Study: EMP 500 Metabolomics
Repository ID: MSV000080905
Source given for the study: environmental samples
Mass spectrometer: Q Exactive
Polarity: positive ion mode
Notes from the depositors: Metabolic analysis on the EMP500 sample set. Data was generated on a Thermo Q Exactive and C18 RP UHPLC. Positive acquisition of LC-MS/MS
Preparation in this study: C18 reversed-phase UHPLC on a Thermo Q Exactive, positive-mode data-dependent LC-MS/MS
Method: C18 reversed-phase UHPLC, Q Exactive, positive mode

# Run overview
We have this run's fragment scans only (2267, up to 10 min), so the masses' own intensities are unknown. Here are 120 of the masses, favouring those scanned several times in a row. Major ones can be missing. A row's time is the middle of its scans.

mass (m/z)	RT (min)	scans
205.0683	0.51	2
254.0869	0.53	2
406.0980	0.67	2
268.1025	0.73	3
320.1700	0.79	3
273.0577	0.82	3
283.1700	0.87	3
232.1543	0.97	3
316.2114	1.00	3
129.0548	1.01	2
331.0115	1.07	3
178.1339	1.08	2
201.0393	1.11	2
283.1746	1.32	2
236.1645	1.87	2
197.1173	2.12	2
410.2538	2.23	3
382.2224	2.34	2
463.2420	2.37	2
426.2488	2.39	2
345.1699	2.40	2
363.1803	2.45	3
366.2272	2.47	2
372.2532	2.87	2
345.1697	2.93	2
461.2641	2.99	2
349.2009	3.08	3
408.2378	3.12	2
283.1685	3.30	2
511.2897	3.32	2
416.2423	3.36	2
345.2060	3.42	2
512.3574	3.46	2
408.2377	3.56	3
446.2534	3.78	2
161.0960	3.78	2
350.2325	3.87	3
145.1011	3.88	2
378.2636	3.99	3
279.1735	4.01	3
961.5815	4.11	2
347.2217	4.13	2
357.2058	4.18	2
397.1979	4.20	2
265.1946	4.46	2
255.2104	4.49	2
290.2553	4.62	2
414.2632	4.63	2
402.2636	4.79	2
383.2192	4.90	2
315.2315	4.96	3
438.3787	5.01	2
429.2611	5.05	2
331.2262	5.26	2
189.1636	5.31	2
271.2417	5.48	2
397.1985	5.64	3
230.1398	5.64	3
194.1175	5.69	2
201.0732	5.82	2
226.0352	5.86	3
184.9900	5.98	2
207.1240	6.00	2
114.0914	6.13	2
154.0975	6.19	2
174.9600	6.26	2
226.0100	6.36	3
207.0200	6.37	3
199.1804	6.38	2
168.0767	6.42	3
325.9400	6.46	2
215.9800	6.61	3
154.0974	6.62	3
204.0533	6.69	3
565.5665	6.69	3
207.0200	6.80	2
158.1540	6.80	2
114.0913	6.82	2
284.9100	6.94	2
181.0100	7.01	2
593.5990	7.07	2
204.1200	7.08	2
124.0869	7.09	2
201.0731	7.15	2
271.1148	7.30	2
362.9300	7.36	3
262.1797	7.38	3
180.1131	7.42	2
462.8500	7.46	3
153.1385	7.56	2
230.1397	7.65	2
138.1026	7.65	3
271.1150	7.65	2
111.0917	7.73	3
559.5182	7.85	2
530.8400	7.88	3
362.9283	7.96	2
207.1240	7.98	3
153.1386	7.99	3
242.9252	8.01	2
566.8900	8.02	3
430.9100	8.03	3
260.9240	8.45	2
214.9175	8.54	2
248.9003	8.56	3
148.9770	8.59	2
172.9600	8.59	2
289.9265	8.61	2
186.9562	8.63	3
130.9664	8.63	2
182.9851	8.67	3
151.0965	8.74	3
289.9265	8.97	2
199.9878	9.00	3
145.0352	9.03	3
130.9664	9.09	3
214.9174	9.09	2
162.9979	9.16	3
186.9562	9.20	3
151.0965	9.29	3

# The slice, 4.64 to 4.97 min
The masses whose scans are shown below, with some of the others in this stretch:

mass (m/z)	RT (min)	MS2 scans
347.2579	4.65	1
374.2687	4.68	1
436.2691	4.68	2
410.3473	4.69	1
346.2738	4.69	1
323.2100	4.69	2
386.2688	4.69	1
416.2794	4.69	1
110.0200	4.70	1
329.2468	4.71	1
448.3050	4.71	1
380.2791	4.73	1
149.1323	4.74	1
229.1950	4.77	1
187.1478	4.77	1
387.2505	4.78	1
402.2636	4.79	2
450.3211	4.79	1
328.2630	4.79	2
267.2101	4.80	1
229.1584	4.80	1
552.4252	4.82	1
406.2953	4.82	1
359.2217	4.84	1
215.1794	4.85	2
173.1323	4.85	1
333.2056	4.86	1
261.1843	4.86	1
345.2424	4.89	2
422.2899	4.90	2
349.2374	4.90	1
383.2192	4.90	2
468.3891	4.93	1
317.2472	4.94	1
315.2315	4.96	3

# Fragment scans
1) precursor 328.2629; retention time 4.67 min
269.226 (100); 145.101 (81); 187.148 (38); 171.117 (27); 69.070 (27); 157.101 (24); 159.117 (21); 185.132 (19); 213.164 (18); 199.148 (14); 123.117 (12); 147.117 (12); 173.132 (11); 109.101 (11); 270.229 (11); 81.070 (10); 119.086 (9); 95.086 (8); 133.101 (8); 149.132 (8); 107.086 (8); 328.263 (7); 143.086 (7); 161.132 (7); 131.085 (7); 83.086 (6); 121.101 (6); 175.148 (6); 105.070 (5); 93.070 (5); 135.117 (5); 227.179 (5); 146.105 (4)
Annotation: Ion formula C22H34NO+; adduct and structure open. This ion alone may not settle the call.
Peaks:
m/z 69.070 C5H9+
m/z 81.070 C6H9+
m/z 83.086 C6H11+
m/z 93.070 C7H9+
m/z 95.086 C7H11+
m/z 105.070 C8H9+
m/z 107.086 C8H11+
m/z 109.101 C8H13+
m/z 119.086 C9H11+
m/z 121.101 C9H13+
m/z 123.117 C9H15+
m/z 131.085 C10H11+
m/z 133.101 C10H13+
m/z 135.117 C10H15+
m/z 143.086 C11H11+
m/z 145.101 C11H13+
m/z 147.117 C11H15+
m/z 149.132 C11H17+
m/z 157.101 C12H13+
m/z 159.117 C12H15+
m/z 161.132 C12H17+
m/z 171.117 C13H15+
m/z 173.132 C13H17+
m/z 175.148 C13H19+
m/z 185.132 C14H17+
m/z 187.148 C14H19+
m/z 199.148 C15H19+
m/z 213.164 C16H21+
m/z 227.179 C17H23+
m/z 269.226 C20H29+ loss of C2H5NO
m/z 328.263 C22H34NO+ (precursor)

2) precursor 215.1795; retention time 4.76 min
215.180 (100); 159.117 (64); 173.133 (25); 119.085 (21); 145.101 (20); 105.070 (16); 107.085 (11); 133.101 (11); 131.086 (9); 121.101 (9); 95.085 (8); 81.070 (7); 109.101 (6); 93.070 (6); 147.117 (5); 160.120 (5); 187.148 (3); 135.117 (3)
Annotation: Ion formula C16H23+; adduct and structure open.
Peaks:
m/z 81.070 C6H9+
m/z 93.070 C7H9+
m/z 95.085 C7H11+
m/z 105.070 C8H9+
m/z 107.085 C8H11+
m/z 109.101 C8H13+
m/z 119.085 C9H11+ loss of C7H12
m/z 121.101 C9H13+ loss of C7H10
m/z 131.086 C10H11+ loss of C6H12
m/z 133.101 C10H13+ loss of C6H10
m/z 135.117 C10H15+ loss of C6H8
m/z 145.101 C11H13+ loss of C5H10
m/z 147.117 C11H15+ loss of C5H8
m/z 159.117 C12H15+ loss of C4H8
m/z 173.133 C13H17+ loss of C3H6
m/z 187.148 C14H19+ loss of C2H4
m/z 215.180 C16H23+ (precursor)

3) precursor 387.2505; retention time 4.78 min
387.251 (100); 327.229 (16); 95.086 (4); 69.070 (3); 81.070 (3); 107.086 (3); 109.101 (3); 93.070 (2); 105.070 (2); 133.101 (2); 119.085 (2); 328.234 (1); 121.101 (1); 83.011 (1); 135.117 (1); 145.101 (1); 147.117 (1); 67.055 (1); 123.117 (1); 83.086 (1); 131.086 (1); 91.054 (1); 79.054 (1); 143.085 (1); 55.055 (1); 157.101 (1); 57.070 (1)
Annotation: Likely formula C22H36O4 ([M+Na]+, ion C22H36NaO4+).
Peaks:
m/z 55.055 C4H7+
m/z 57.070 C4H9+
m/z 67.055 C5H7+
m/z 69.070 C5H9+
m/z 79.054 C6H7+
m/z 81.070 C6H9+
m/z 83.011 C2H4NaO2+
m/z 83.086 C6H11+
m/z 91.054 C7H7+
m/z 93.070 C7H9+
m/z 95.086 C7H11+
m/z 105.070 C8H9+
m/z 107.086 C8H11+
m/z 109.101 C8H13+
m/z 119.085 C9H11+
m/z 121.101 C9H13+
m/z 123.117 C9H15+
m/z 131.086 C10H11+
m/z 133.101 C10H13+
m/z 135.117 C10H15+
m/z 143.085 C11H11+
m/z 145.101 C11H13+
m/z 147.117 C11H15+
m/z 157.101 C12H13+
m/z 327.229 C20H32NaO2+ loss of C2H4O2
m/z 387.251 C22H36NaO4+ (precursor)

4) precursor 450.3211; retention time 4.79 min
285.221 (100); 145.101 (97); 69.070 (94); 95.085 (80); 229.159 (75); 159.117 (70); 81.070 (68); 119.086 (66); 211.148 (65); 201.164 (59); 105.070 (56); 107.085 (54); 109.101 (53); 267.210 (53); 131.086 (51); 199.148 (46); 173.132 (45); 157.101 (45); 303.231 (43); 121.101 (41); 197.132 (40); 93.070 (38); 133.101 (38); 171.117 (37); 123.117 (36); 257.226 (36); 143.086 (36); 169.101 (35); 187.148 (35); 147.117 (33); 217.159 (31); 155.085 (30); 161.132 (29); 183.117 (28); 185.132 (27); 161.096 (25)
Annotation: Likely formula C26H40O5 ([M+NH4]+, ion C26H44NO5+).
Peaks:
m/z 69.070 C5H9+
m/z 81.070 C6H9+
m/z 93.070 C7H9+
m/z 95.085 C7H11+
m/z 105.070 C8H9+
m/z 107.085 C8H11+
m/z 109.101 C8H13+
m/z 119.086 C9H11+
m/z 121.101 C9H13+
m/z 123.117 C9H15+
m/z 131.086 C10H11+
m/z 133.101 C10H13+
m/z 143.086 C11H11+
m/z 145.101 C11H13+
m/z 147.117 C11H15+
m/z 155.085 C12H11+
m/z 157.101 C12H13+
m/z 159.117 C12H15+
m/z 161.096 C11H13O+
m/z 161.132 C12H17+
m/z 169.101 C13H13+
m/z 171.117 C13H15+
m/z 173.132 C13H17+
m/z 183.117 C14H15+
m/z 185.132 C14H17+
m/z 187.148 C14H19+
m/z 197.132 C15H17+
m/z 199.148 C15H19+
m/z 201.164 C15H21+
m/z 211.148 C16H19+
m/z 217.159 C15H21O+
m/z 229.159 C16H21O+
m/z 257.226 C19H29+
m/z 285.221 C20H29O+
m/z 303.231 C20H31O2+

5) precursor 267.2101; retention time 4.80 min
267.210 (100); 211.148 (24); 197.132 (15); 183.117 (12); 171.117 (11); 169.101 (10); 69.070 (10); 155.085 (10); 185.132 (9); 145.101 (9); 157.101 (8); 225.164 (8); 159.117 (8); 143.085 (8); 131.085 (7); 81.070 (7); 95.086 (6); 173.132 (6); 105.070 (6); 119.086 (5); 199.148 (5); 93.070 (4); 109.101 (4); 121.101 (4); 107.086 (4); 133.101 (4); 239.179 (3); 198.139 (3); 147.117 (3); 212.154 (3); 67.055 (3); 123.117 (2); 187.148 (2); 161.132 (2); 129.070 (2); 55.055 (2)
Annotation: Ion formula C20H27+; adduct and structure open.
Peaks:
m/z 55.055 C4H7+
m/z 67.055 C5H7+
m/z 69.070 C5H9+
m/z 81.070 C6H9+
m/z 93.070 C7H9+
m/z 95.086 C7H11+
m/z 105.070 C8H9+
m/z 107.086 C8H11+
m/z 109.101 C8H13+
m/z 119.086 C9H11+
m/z 121.101 C9H13+
m/z 123.117 C9H15+
m/z 129.070 C10H9+
m/z 131.085 C10H11+
m/z 133.101 C10H13+
m/z 143.085 C11H11+
m/z 145.101 C11H13+
m/z 147.117 C11H15+
m/z 155.085 C12H11+
m/z 157.101 C12H13+
m/z 159.117 C12H15+
m/z 161.132 C12H17+
m/z 169.101 C13H13+ loss of C7H14
m/z 171.117 C13H15+ loss of C7H12
m/z 173.132 C13H17+ loss of C7H10
m/z 183.117 C14H15+ loss of C6H12
m/z 185.132 C14H17+ loss of C6H10
m/z 187.148 C14H19+ loss of C6H8
m/z 197.132 C15H17+ loss of C5H10
m/z 198.139 C15H18+•
m/z 199.148 C15H19+ loss of C5H8
m/z 211.148 C16H19+ loss of C4H8
m/z 225.164 C17H21+ loss of C3H6
m/z 239.179 C18H23+ loss of C2H4
m/z 267.210 C20H27+ (precursor)

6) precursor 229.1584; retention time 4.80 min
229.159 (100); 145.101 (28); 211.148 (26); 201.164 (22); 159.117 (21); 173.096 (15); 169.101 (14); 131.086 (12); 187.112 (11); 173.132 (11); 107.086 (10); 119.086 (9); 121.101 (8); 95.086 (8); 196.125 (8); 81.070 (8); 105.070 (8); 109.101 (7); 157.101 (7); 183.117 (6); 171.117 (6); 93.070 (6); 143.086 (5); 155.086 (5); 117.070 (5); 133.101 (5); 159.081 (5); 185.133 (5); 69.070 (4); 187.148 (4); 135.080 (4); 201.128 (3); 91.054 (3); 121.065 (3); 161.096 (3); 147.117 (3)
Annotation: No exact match. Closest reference: 8a-methyl-3,5-dimethylidene-dodecahydronaphtho[2,3-b]furan-2-one, C=C1C(=O)OC2CC3(C)CCCC(=C)C3CC12 ([M+H-H2O]+ 215.1430), shifted by +14.0157 (+CH2). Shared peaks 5, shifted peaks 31. That gives C16H21O+. Suggests one more CH2 (methylated form or homolog). The formula is firmer than the structure.
Peaks:
m/z 69.070 C5H9+
m/z 81.070 C6H9+
m/z 91.054 C7H7+
m/z 93.070 C7H9+
m/z 95.086 C7H11+
m/z 105.070 C8H9+
m/z 107.086 C8H11+
m/z 109.101 C8H13+
m/z 117.070 C9H9+
m/z 119.086 C9H11+
m/z 121.065 C8H9O+
m/z 121.101 C9H13+
m/z 131.086 C10H11+ loss of C6H10O
m/z 133.101 C10H13+ loss of C6H8O
m/z 135.080 C9H11O+ loss of C7H10
m/z 143.086 C11H11+ loss of C5H10O
m/z 145.101 C11H13+ loss of C5H8O
m/z 147.117 C11H15+ loss of C5H6O
m/z 155.086 C12H11+ loss of C4H10O
m/z 157.101 C12H13+ loss of C4H8O
m/z 159.081 C11H11O+ loss of C5H10
m/z 159.117 C12H15+ loss of C4H6O
m/z 161.096 C11H13O+ loss of C5H8
m/z 169.101 C13H13+ loss of C3H8O
m/z 171.117 C13H15+ loss of C3H6O
m/z 173.096 C12H13O+ loss of C4H8
m/z 173.132 C13H17+ loss of C3H4O
m/z 183.117 C14H15+ loss of C2H6O
m/z 185.133 C14H17+ loss of C2H4O
m/z 187.112 C13H15O+ loss of C3H6
m/z 187.148 C14H19+ loss of C2H2O
m/z 196.125 C15H16+•
m/z 201.128 C14H17O+ loss of C2H4
m/z 201.164 C15H21+ loss of CO
m/z 211.148 C16H19+ loss of H2O
m/z 229.159 C16H21O+ (precursor)

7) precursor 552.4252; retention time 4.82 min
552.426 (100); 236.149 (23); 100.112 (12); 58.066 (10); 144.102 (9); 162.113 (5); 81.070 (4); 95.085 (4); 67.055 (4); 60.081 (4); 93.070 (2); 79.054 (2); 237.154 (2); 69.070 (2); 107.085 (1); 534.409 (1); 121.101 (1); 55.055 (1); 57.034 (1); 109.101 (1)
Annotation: Level 3: LDGTS 22:3 | C32H57NO6 | [M+H]+. The chain is known only by its carbons and double bonds.
Peaks:
m/z 55.055 C4H7+
m/z 57.034 C3H5O+
m/z 58.066 C3H8N+
m/z 67.055 C5H7+
m/z 69.070 C5H9+
m/z 79.054 C6H7+
m/z 81.070 C6H9+
m/z 93.070 C7H9+
m/z 95.085 C7H11+
m/z 100.112 C6H14N+
m/z 107.085 C8H11+
m/z 109.101 C8H13+
m/z 121.101 C9H13+
m/z 144.102 C7H14NO2+
m/z 162.113 C7H16NO3+
m/z 236.149 C10H22NO5+
m/z 552.426 C32H58NO6+ (precursor)

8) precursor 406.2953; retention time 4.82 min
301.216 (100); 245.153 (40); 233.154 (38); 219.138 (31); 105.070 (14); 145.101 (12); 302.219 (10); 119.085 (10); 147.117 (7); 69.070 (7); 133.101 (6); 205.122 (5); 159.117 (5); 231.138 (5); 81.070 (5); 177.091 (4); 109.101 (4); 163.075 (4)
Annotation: Likely formula C24H36O4 ([M+NH4]+, ion C24H40NO4+).
Peaks:
m/z 69.070 C5H9+
m/z 81.070 C6H9+
m/z 105.070 C8H9+
m/z 109.101 C8H13+
m/z 119.085 C9H11+
m/z 133.101 C10H13+
m/z 145.101 C11H13+
m/z 147.117 C11H15+
m/z 159.117 C12H15+
m/z 163.075 C10H11O2+
m/z 177.091 C11H13O2+
m/z 205.122 C13H17O2+
m/z 219.138 C14H19O2+
m/z 231.138 C15H19O2+
m/z 233.154 C15H21O2+
m/z 245.153 C16H21O2+
m/z 301.216 C20H29O2+

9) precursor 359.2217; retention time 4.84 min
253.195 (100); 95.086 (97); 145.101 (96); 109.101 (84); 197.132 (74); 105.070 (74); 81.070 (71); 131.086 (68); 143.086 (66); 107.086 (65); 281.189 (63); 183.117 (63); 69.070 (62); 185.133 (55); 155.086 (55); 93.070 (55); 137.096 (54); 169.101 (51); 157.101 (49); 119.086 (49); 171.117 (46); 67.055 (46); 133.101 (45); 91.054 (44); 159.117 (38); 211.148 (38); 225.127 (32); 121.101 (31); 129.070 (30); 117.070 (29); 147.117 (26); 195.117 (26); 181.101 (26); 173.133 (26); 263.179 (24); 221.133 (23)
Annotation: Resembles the [M+H-H2O]+ spectrum of Iloprost (CC#CCC(C)C(O)C=CC1C(O)CC2CC(=CCCCC(=O)O)CC21, m/z 343.2268); the precursor differs by +O. (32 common, 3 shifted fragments) Ion formula C22H31O4+. The scaffold is a hypothesis.
Peaks:
m/z 67.055 C5H7+
m/z 81.070 C6H9+
m/z 91.054 C7H7+
m/z 93.070 C7H9+
m/z 95.086 C7H11+
m/z 105.070 C8H9+
m/z 107.086 C8H11+
m/z 109.101 C8H13+
m/z 117.070 C9H9+
m/z 119.086 C9H11+
m/z 121.101 C9H13+
m/z 129.070 C10H9+
m/z 131.086 C10H11+
m/z 133.101 C10H13+
m/z 137.096 C9H13O+
m/z 143.086 C11H11+
m/z 145.101 C11H13+
m/z 147.117 C11H15+
m/z 155.086 C12H11+
m/z 157.101 C12H13+
m/z 159.117 C12H15+
m/z 169.101 C13H13+
m/z 171.117 C13H15+
m/z 173.133 C13H17+
m/z 181.101 C14H13+
m/z 183.117 C14H15+
m/z 185.133 C14H17+
m/z 195.117 C15H15+
m/z 197.132 C15H17+
m/z 211.148 C16H19+
m/z 225.127 C16H17O+

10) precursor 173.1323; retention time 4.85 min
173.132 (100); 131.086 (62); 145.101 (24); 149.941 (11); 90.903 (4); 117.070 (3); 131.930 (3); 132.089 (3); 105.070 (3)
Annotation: Ion formula C13H17+; adduct and structure open.
Peaks:
m/z 105.070 C8H9+ loss of C5H8
m/z 117.070 C9H9+ loss of C4H8
m/z 131.086 C10H11+ loss of C3H6
m/z 145.101 C11H13+ loss of C2H4
m/z 173.132 C13H17+ (precursor)
Ranked candidates for C13H18O [M+H-H2O]+:
4,6,7-trimethyl-1,2,3,4-tetrahydronaphthalen-1-ol, Cc1cc2c(cc1C)C(O)CCC2C 0.10
2,2,4,7-tetramethyl-1,3-dihydroinden-1-ol, Cc1ccc(C)c2c1CC(C)(C)C2O 0.04
something else 0.86

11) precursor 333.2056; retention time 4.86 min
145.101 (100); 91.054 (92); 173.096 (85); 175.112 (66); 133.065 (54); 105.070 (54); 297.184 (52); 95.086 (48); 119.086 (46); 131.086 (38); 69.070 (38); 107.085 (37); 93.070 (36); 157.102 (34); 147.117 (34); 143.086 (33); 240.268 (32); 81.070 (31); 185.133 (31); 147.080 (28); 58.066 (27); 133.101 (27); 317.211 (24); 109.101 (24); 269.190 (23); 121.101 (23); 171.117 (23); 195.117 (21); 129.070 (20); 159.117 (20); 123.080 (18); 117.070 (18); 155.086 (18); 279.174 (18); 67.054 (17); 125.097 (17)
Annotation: Ion formula C20H29O4+; adduct and structure open.
Peaks:
m/z 67.054 C5H7+
m/z 69.070 C5H9+
m/z 81.070 C6H9+
m/z 91.054 C7H7+
m/z 93.070 C7H9+
m/z 95.086 C7H11+
m/z 105.070 C8H9+
m/z 107.085 C8H11+
m/z 109.101 C8H13+
m/z 117.070 C9H9+
m/z 119.086 C9H11+
m/z 121.101 C9H13+
m/z 123.080 C8H11O+
m/z 125.097 C8H13O+
m/z 129.070 C10H9+
m/z 131.086 C10H11+
m/z 133.065 C9H9O+
m/z 133.101 C10H13+
m/z 143.086 C11H11+
m/z 145.101 C11H13+
m/z 147.080 C10H11O+
m/z 147.117 C11H15+
m/z 155.086 C12H11+
m/z 157.102 C12H13+
m/z 159.117 C12H15+
m/z 171.117 C13H15+
m/z 173.096 C12H13O+
m/z 175.112 C12H15O+
m/z 185.133 C14H17+
m/z 269.190 C19H25O+ loss of CH2O2 + H2O
m/z 279.174 C20H23O+ loss of 3 H2O
m/z 297.184 C20H25O2+ loss of 2 H2O

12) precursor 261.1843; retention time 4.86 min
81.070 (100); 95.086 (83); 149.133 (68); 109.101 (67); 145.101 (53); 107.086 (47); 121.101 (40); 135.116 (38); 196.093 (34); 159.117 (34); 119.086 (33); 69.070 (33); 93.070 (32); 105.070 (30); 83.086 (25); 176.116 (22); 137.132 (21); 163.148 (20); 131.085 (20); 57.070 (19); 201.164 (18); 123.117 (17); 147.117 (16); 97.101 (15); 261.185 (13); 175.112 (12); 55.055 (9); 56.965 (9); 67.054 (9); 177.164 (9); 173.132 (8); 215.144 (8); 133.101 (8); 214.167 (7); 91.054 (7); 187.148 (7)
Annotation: Likely formula C17H24O2 ([M+H]+, ion C17H25O2+).
Peaks:
m/z 55.055 C4H7+
m/z 57.070 C4H9+
m/z 67.054 C5H7+
m/z 69.070 C5H9+
m/z 81.070 C6H9+
m/z 83.086 C6H11+
m/z 91.054 C7H7+
m/z 93.070 C7H9+
m/z 95.086 C7H11+
m/z 97.101 C7H13+
m/z 105.070 C8H9+
m/z 107.086 C8H11+
m/z 109.101 C8H13+
m/z 119.086 C9H11+
m/z 121.101 C9H13+
m/z 123.117 C9H15+
m/z 131.085 C10H11+
m/z 133.101 C10H13+
m/z 135.116 C10H15+
m/z 137.132 C10H17+
m/z 145.101 C11H13+
m/z 147.117 C11H15+
m/z 149.133 C11H17+
m/z 159.117 C12H15+
m/z 163.148 C12H19+ loss of C5H6O2
m/z 173.132 C13H17+ loss of C4H8O2
m/z 175.112 C12H15O+ loss of C5H10O
m/z 177.164 C13H21+ loss of C4H4O2
m/z 187.148 C14H19+ loss of C3H6O2
m/z 201.164 C15H21+ loss of C2H4O2
m/z 215.144 C15H19O+ loss of C2H6O
m/z 261.185 C17H25O2+ (precursor)

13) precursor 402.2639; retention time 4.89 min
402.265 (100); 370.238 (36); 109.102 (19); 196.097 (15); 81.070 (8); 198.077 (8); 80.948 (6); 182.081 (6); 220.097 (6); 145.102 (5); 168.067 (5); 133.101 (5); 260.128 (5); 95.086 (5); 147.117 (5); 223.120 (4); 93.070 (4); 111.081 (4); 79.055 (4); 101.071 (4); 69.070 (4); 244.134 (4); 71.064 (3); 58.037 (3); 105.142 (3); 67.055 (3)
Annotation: Tentative composition C24H36NO4+.
Peaks:
m/z 67.055 C5H7+
m/z 69.070 C5H9+
m/z 79.055 C6H7+
m/z 81.070 C6H9+
m/z 93.070 C7H9+
m/z 95.086 C7H11+
m/z 109.102 C8H13+
m/z 111.081 C7H11O+
m/z 133.101 C10H13+
m/z 145.102 C11H13+
m/z 147.117 C11H15+
m/z 168.067 C8H10NO3+
m/z 182.081 C9H12NO3+
m/z 196.097 C10H14NO3+
m/z 198.077 C9H12NO4+
m/z 220.097 C12H14NO3+
m/z 223.120 C12H17NO3+•
m/z 244.134 C15H18NO2+
m/z 260.128 C15H18NO3+
m/z 370.238 C23H32NO3+ loss of CH4O
m/z 402.265 C24H36NO4+ (precursor)

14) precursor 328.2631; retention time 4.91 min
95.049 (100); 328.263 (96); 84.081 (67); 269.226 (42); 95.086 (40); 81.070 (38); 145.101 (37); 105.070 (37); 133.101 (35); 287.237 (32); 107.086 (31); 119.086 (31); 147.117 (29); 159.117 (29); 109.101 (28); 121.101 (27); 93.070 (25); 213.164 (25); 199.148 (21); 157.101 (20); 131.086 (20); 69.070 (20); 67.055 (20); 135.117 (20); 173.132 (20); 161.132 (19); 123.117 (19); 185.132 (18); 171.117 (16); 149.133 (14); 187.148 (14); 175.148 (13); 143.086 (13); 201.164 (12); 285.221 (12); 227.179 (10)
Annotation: Ion formula C22H34NO+; adduct and structure open.
Peaks:
m/z 67.055 C5H7+
m/z 69.070 C5H9+
m/z 81.070 C6H9+
m/z 84.081 C5H10N+
m/z 93.070 C7H9+
m/z 95.049 C6H7O+
m/z 95.086 C7H11+
m/z 105.070 C8H9+
m/z 107.086 C8H11+
m/z 109.101 C8H13+
m/z 119.086 C9H11+
m/z 121.101 C9H13+
m/z 123.117 C9H15+
m/z 131.086 C10H11+
m/z 133.101 C10H13+
m/z 135.117 C10H15+
m/z 143.086 C11H11+
m/z 145.101 C11H13+
m/z 147.117 C11H15+
m/z 149.133 C11H17+
m/z 157.101 C12H13+
m/z 159.117 C12H15+
m/z 161.132 C12H17+
m/z 171.117 C13H15+
m/z 173.132 C13H17+
m/z 175.148 C13H19+
m/z 185.132 C14H17+
m/z 187.148 C14H19+
m/z 199.148 C15H19+
m/z 201.164 C15H21+
m/z 213.164 C16H21+
m/z 227.179 C17H23+
m/z 269.226 C20H29+ loss of C2H5NO
m/z 285.221 C20H29O+ loss of C2H5N
m/z 287.237 C20H31O+ loss of C2H3N
m/z 328.263 C22H34NO+ (precursor)

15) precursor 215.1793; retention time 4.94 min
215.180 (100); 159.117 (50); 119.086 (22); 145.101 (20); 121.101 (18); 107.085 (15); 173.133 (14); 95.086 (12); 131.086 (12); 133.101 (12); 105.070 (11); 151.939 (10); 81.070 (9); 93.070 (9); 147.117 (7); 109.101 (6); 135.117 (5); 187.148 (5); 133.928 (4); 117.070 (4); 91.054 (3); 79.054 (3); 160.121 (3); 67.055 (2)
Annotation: Ion formula C16H23+; adduct and structure open.
Peaks:
m/z 67.055 C5H7+
m/z 79.054 C6H7+
m/z 81.070 C6H9+
m/z 91.054 C7H7+
m/z 93.070 C7H9+
m/z 95.086 C7H11+
m/z 105.070 C8H9+
m/z 107.085 C8H11+
m/z 109.101 C8H13+
m/z 117.070 C9H9+ loss of C7H14
m/z 119.086 C9H11+ loss of C7H12
m/z 121.101 C9H13+ loss of C7H10
m/z 131.086 C10H11+ loss of C6H12
m/z 133.101 C10H13+ loss of C6H10
m/z 135.117 C10H15+ loss of C6H8
m/z 145.101 C11H13+ loss of C5H10
m/z 147.117 C11H15+ loss of C5H8
m/z 159.117 C12H15+ loss of C4H8
m/z 173.133 C13H17+ loss of C3H6
m/z 187.148 C14H19+ loss of C2H4
m/z 215.180 C16H23+ (precursor)

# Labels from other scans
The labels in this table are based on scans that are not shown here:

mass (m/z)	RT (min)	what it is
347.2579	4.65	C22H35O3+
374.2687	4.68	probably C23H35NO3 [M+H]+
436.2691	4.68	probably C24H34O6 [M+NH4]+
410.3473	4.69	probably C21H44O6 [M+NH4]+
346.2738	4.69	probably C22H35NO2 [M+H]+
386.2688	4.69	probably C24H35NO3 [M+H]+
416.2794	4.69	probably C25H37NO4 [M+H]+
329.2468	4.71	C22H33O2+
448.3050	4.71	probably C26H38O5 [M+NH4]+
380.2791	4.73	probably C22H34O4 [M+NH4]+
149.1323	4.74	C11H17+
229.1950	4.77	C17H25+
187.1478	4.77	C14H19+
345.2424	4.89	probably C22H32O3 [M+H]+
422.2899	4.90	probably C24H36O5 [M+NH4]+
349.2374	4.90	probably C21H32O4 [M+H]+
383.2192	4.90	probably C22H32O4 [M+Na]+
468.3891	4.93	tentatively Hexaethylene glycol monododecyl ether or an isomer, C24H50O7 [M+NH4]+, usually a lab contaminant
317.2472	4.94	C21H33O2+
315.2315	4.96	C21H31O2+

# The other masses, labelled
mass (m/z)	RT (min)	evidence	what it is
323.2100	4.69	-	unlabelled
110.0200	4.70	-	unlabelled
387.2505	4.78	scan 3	probably C22H36O4 [M+Na]+
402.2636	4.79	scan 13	tentatively C24H36NO4+
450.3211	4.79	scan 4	probably C26H40O5 [M+NH4]+
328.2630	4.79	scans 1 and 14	probably C22H34NO+
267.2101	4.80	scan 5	C20H27+
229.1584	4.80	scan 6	C16H21O+
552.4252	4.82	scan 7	LDGTS 22:3, C32H57NO6 [M+H]+
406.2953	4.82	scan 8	probably C24H36O4 [M+NH4]+
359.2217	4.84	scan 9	C22H31O4+
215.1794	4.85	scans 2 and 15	C16H23+
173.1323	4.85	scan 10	C13H17+
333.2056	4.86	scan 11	C20H29O4+
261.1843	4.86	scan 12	probably C17H24O2 [M+H]+